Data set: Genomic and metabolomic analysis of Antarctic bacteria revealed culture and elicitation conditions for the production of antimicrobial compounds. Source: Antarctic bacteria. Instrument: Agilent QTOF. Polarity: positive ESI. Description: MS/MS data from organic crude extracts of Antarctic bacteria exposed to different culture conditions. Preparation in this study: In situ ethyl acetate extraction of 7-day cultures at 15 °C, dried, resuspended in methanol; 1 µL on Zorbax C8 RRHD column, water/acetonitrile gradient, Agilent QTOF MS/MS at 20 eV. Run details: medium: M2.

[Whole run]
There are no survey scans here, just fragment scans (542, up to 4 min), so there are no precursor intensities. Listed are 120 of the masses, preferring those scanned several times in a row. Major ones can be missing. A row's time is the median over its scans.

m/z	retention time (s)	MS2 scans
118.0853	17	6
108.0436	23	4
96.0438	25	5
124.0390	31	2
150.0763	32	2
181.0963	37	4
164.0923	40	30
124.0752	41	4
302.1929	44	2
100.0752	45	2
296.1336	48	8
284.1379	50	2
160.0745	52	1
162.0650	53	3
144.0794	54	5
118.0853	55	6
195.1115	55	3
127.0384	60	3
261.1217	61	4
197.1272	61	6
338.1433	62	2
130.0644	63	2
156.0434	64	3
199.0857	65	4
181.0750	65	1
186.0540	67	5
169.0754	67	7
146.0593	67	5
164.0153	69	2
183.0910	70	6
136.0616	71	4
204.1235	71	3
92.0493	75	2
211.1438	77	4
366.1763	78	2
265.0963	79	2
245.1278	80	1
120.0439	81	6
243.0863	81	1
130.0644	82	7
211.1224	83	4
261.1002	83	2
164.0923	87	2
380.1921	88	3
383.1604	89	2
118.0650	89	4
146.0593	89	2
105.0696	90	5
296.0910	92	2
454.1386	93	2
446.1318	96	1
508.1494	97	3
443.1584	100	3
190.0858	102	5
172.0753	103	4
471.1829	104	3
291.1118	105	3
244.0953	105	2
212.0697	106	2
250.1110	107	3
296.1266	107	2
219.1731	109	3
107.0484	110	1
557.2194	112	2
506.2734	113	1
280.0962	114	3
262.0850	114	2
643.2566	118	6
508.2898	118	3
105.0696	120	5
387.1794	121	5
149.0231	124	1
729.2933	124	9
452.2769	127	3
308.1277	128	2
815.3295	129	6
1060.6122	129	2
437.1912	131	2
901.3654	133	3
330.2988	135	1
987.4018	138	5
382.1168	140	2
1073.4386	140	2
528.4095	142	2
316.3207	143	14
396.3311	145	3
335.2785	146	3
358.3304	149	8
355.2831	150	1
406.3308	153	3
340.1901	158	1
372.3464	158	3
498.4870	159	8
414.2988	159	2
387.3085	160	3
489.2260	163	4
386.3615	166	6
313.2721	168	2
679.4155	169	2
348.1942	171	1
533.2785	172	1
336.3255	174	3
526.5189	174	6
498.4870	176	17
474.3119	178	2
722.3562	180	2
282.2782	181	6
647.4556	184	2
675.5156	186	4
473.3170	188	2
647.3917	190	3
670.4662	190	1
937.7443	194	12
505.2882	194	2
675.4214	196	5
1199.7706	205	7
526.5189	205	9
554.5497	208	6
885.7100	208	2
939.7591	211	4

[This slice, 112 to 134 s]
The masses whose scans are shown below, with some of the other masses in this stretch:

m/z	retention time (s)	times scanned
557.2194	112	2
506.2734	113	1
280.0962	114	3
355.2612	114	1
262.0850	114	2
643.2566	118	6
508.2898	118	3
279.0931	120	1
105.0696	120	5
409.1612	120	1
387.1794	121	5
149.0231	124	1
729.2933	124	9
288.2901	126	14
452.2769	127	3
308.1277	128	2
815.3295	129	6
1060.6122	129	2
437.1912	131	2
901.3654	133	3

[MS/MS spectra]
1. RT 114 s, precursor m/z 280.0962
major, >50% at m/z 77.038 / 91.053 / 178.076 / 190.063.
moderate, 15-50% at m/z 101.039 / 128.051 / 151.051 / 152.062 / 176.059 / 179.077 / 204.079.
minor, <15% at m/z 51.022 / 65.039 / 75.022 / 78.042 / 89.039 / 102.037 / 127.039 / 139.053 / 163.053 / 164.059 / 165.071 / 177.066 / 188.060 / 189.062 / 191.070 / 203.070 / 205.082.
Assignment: C17H14NO3+; most likely C17H13NO3 as [M+H]+. No structure assigned.
Fragment ions: m/z 204.079 C15H10N+ (loss of C2H4O3) | m/z 203.070 C12H11O3+ (loss of C5H3N) | m/z 191.070 C11H11O3+ (loss of C6H3N) | m/z 190.063 C14H8N+ (loss of C3H6O3) | m/z 165.071 C13H9+ (loss of C4H5NO3) | m/z 163.053 C13H7+ (loss of C4H7NO3) | m/z 139.053 C11H7+ (loss of C6H7NO3) | m/z 127.039 C6H7O3+ (loss of C11H7N) | m/z 101.039 C8H5+ (loss of C9H9NO3) | m/z 91.053 C7H7+ (loss of C10H7NO3) | m/z 89.039 C7H5+ (loss of C10H9NO3) | m/z 77.038 C6H5+ | m/z 65.039 C5H5+ | m/z 51.022 C4H3+

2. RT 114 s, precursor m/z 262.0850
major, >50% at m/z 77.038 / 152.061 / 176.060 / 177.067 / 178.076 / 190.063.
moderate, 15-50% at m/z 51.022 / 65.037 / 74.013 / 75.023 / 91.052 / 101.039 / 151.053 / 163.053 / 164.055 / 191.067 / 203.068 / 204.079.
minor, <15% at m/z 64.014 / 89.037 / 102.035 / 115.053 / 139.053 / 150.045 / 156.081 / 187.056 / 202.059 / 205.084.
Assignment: Ion formula probably C17H12NO2+.
Ranked candidates for C17H11NO2 [M+H]+: 0.38 5-oxo-3-(4-phenylphenyl)-2H-furan-4-carbonitrile, N#CC1=C(c2ccc(-c3ccccc3)cc2)COC1=O | 0.62 not listed
Fragment ions: m/z 204.079 C15H10N+ (loss of C2H2O2) | m/z 163.053 C13H7+ (loss of C4H5NO2) | m/z 151.053 C12H7+ (loss of C5H5NO2) | m/z 139.053 C11H7+ (loss of C6H5NO2) | m/z 115.053 C9H7+ (loss of C8H5NO2) | m/z 102.035 C7H4N+ (loss of C10H8O2) | m/z 101.039 C8H5+ (loss of C9H7NO2) | m/z 91.052 C7H7+ (loss of C10H5NO2) | m/z 89.037 C7H5+ (loss of C10H7NO2) | m/z 77.038 C6H5+ (loss of C11H7NO2) | m/z 65.037 C5H5+ (loss of C12H7NO2) | m/z 51.022 C4H3+

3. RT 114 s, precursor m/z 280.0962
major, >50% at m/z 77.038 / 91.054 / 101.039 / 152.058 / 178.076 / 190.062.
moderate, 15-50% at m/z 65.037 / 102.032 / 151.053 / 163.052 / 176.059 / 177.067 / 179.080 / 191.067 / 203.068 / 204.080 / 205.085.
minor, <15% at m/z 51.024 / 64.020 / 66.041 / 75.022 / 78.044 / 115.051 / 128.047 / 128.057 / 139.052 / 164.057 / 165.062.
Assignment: C17H14NO3+; most likely C17H13NO3 as [M+H]+. No structure assigned.
Fragment ions: m/z 204.080 C15H10N+ (loss of C2H4O3) | m/z 203.068 C12H11O3+ (loss of C5H3N) | m/z 163.052 C13H7+ (loss of C4H7NO3) | m/z 151.053 C12H7+ (loss of C5H7NO3) | m/z 102.032 C7H4N+ (loss of C10H10O3) | m/z 101.039 C8H5+ (loss of C9H9NO3) | m/z 91.054 C7H7+ (loss of C10H7NO3) | m/z 77.038 C6H5+ | m/z 65.037 C5H5+ | m/z 51.024 C4H3+

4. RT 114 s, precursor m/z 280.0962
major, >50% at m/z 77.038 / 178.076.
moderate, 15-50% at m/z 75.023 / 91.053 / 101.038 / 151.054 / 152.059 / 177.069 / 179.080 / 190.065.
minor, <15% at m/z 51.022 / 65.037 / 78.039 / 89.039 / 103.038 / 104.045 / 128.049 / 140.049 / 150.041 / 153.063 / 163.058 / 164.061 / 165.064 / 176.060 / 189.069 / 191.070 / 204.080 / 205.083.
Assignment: C17H14NO3+; most likely C17H13NO3 as [M+H]+. No structure assigned.
Fragment ions: m/z 204.080 C15H10N+ (loss of C2H4O3) | m/z 190.065 C14H8N+ (loss of C3H6O3) | m/z 189.069 C15H9+ (loss of C2H5NO3) | m/z 177.069 C14H9+ (loss of C3H5NO3) | m/z 151.054 C12H7+ (loss of C5H7NO3) | m/z 140.049 C10H6N+ (loss of C7H8O3) | m/z 128.049 C9H6N+ (loss of C8H8O3) | m/z 103.038 C4H7O3+ (loss of C13H7N) | m/z 101.038 C8H5+ (loss of C9H9NO3) | m/z 91.053 C7H7+ (loss of C10H7NO3) | m/z 89.039 C7H5+ (loss of C10H9NO3) | m/z 77.038 C6H5+ | m/z 65.037 C5H5+ | m/z 51.022 C4H3+

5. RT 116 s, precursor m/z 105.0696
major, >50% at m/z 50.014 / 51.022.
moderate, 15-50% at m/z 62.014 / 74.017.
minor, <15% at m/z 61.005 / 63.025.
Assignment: Composition C8H9+; not identified further.
Fragment ions: m/z 51.022 C4H3+ (loss of C4H6)

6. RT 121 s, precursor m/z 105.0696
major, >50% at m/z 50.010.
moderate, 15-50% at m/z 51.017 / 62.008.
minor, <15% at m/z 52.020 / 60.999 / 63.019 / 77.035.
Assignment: Composition C8H9+; not identified further. Much of the strong signal is not assigned to this ion.

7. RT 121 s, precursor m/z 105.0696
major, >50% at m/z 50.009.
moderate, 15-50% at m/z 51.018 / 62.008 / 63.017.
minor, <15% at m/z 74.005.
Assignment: Composition C8H9+; not identified further. Much of the strong signal is not assigned to this ion.

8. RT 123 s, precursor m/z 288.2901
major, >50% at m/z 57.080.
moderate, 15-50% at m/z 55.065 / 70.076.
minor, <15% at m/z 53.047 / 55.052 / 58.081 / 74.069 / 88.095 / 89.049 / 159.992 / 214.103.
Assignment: Composition C17H38NO2+; not identified further. A better scan would help confirm this. Much of the strong signal is not assigned to this ion.

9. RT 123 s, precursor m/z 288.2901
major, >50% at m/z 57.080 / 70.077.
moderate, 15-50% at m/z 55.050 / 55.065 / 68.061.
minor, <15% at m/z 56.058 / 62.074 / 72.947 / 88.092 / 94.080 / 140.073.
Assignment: Ion formula probably C17H38NO2+. A better scan would help confirm this. Much of the strong signal is not assigned to this ion.

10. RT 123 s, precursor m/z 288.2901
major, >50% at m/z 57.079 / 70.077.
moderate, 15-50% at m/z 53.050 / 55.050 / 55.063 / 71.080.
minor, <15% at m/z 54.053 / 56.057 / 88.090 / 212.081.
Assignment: Composition C17H38NO2+; not identified further. A better scan would help confirm this. Much of the strong signal is not assigned to this ion.

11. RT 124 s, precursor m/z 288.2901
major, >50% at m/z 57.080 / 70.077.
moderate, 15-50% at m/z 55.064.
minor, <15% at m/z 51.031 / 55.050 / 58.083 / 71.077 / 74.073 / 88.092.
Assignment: Composition C17H38NO2+; not identified further. A better scan would help confirm this. Much of the strong signal is not assigned to this ion.

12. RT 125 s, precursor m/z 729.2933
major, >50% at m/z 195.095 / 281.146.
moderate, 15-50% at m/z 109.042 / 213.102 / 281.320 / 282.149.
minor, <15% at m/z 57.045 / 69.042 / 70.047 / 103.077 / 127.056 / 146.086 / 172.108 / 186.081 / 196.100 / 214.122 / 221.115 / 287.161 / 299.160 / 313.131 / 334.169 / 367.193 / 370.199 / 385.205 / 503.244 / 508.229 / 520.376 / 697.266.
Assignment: By mass alone: 103.077 C5H11O2+, 57.045 C2H5N2+.

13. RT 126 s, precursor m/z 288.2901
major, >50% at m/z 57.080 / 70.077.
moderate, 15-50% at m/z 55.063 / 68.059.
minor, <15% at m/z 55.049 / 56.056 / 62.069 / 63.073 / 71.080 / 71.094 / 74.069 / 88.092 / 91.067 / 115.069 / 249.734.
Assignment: Composition C17H38NO2+; not identified further. A better scan would help confirm this. Much of the strong signal is not assigned to this ion.

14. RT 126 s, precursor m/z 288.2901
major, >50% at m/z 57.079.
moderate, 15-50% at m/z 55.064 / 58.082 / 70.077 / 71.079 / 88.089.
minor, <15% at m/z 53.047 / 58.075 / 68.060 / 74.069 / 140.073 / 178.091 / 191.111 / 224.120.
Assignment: Composition C17H38NO2+; not identified further. A better scan would help confirm this. Much of the strong signal is not assigned to this ion.

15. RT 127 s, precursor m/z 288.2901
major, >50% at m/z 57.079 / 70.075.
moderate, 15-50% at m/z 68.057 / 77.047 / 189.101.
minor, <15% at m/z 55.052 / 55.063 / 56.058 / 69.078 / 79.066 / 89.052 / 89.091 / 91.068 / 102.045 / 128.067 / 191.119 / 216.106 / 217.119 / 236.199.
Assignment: Composition C17H38NO2+; not identified further. A better scan would help confirm this. Much of the strong signal is not assigned to this ion.

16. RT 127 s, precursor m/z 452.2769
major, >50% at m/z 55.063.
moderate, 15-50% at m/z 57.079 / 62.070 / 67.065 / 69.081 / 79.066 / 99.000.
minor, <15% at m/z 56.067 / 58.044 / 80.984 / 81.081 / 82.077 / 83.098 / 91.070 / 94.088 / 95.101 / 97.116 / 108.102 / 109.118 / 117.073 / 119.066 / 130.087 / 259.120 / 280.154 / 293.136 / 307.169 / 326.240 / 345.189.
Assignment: Ion formula probably C21H43NO7P+. A better scan would help confirm this. Much of the strong signal is not assigned to this ion.

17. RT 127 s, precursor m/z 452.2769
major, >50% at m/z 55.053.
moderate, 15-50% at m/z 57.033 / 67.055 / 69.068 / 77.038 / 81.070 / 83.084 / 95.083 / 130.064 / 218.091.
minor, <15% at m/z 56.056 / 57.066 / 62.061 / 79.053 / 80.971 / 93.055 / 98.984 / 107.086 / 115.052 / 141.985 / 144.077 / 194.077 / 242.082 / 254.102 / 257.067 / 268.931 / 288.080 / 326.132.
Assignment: C21H43NO7P+; most likely C21H42NO7P as [M+H]+. No structure assigned. Class: Glycerophospholipids.
Fragment ions: m/z 326.132 C12H25NO7P+ (loss of C9H18) | m/z 130.064 C9H8N+ | m/z 107.086 C8H11+ | m/z 98.984 H4O4P+ | m/z 93.055 C3H9O3+ | m/z 83.084 C6H11+ | m/z 81.070 C6H9+ | m/z 79.053 C6H7+ | m/z 77.038 C6H5+ | m/z 67.055 C5H7+ | m/z 62.061 C2H8NO+ | m/z 57.033 C3H5O+ | m/z 55.053 C4H7+

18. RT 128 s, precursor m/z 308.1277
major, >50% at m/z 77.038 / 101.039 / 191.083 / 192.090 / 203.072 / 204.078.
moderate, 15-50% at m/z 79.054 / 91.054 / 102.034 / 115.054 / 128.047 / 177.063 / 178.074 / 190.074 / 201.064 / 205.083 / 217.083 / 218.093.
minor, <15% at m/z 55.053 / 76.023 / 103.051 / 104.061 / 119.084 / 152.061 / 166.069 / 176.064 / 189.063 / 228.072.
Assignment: C19H18NO3+; most likely C19H17NO3 as [M+H]+. No structure assigned.
Fragment ions: m/z 204.078 C15H10N+ (loss of C4H8O3) | m/z 191.083 C15H11+ (loss of C4H7NO3) | m/z 119.084 C9H11+ (loss of C10H7NO3) | m/z 115.054 C9H7+ (loss of C10H11NO3) | m/z 102.034 C7H4N+ | m/z 101.039 C8H5+ | m/z 91.054 C7H7+ | m/z 79.054 C6H7+ | m/z 77.038 C6H5+ | m/z 55.053 C4H7+

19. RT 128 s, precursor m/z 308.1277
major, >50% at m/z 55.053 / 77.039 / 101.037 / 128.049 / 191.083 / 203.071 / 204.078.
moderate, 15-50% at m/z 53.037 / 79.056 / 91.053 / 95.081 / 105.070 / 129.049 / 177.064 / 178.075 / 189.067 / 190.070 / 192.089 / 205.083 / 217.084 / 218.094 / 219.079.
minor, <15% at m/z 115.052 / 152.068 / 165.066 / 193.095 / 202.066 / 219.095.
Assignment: C19H18NO3+; most likely C19H17NO3 as [M+H]+. No structure assigned.
Fragment ions: m/z 219.079 C16H11O+ (loss of C3H7NO2) | m/z 218.094 C16H12N+ (loss of C3H6O3) | m/z 217.084 C13H13O3+ (loss of C6H5N) | m/z 203.071 C12H11O3+ (loss of C7H7N) | m/z 202.066 C15H8N+ (loss of C4H10O3) | m/z 128.049 C9H6N+ (loss of C10H12O3) | m/z 115.052 C9H7+ (loss of C10H11NO3) | m/z 105.070 C8H9+ | m/z 101.037 C8H5+ | m/z 91.053 C7H7+ | m/z 77.039 C6H5+ | m/z 55.053 C4H7+ | m/z 53.037 C4H5+

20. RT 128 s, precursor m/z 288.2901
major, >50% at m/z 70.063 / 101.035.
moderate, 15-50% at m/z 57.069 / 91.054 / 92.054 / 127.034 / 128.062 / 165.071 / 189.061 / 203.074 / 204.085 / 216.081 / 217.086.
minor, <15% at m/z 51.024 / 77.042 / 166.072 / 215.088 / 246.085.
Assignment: Ion formula probably C17H38NO2+. A better scan would help confirm this. Much of the strong signal is not assigned to this ion.

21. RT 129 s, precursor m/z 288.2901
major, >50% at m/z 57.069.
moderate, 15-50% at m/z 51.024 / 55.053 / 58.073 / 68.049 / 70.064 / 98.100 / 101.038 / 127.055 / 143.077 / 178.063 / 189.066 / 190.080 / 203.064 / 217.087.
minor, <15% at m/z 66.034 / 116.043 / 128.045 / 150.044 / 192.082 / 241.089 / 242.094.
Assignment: Composition C17H38NO2+; not identified further. A better scan would help confirm this.

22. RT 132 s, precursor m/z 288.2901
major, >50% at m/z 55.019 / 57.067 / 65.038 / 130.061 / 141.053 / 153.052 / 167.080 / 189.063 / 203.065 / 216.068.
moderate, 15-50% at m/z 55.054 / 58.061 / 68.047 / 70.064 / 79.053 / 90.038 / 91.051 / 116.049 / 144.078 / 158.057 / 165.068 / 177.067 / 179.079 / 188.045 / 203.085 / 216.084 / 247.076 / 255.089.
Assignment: Composition C17H38NO2+; not identified further. A better scan would help confirm this. Much of the strong signal is not assigned to this ion.

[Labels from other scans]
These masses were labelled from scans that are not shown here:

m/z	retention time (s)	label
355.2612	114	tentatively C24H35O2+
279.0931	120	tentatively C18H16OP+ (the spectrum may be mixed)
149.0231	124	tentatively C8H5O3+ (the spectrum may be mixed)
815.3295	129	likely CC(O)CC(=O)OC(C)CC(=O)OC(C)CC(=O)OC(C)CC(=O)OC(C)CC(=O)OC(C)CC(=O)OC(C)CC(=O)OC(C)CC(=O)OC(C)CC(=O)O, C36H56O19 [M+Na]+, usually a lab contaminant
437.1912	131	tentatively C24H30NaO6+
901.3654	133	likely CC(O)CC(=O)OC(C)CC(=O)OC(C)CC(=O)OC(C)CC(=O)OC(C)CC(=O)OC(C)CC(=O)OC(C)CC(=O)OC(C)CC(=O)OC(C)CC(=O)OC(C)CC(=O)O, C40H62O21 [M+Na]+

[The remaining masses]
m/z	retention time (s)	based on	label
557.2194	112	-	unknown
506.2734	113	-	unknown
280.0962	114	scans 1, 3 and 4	probably C17H13NO3 [M+H]+
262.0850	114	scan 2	tentatively C17H12NO2+
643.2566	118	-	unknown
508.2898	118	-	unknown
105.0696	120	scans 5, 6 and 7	C8H9+
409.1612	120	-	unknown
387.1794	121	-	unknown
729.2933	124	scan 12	unknown
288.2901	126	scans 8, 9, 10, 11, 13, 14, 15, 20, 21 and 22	probably C17H38NO2+ (the spectrum may be mixed)
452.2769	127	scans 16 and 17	probably C21H42NO7P [M+H]+
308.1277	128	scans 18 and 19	probably C19H17NO3 [M+H]+
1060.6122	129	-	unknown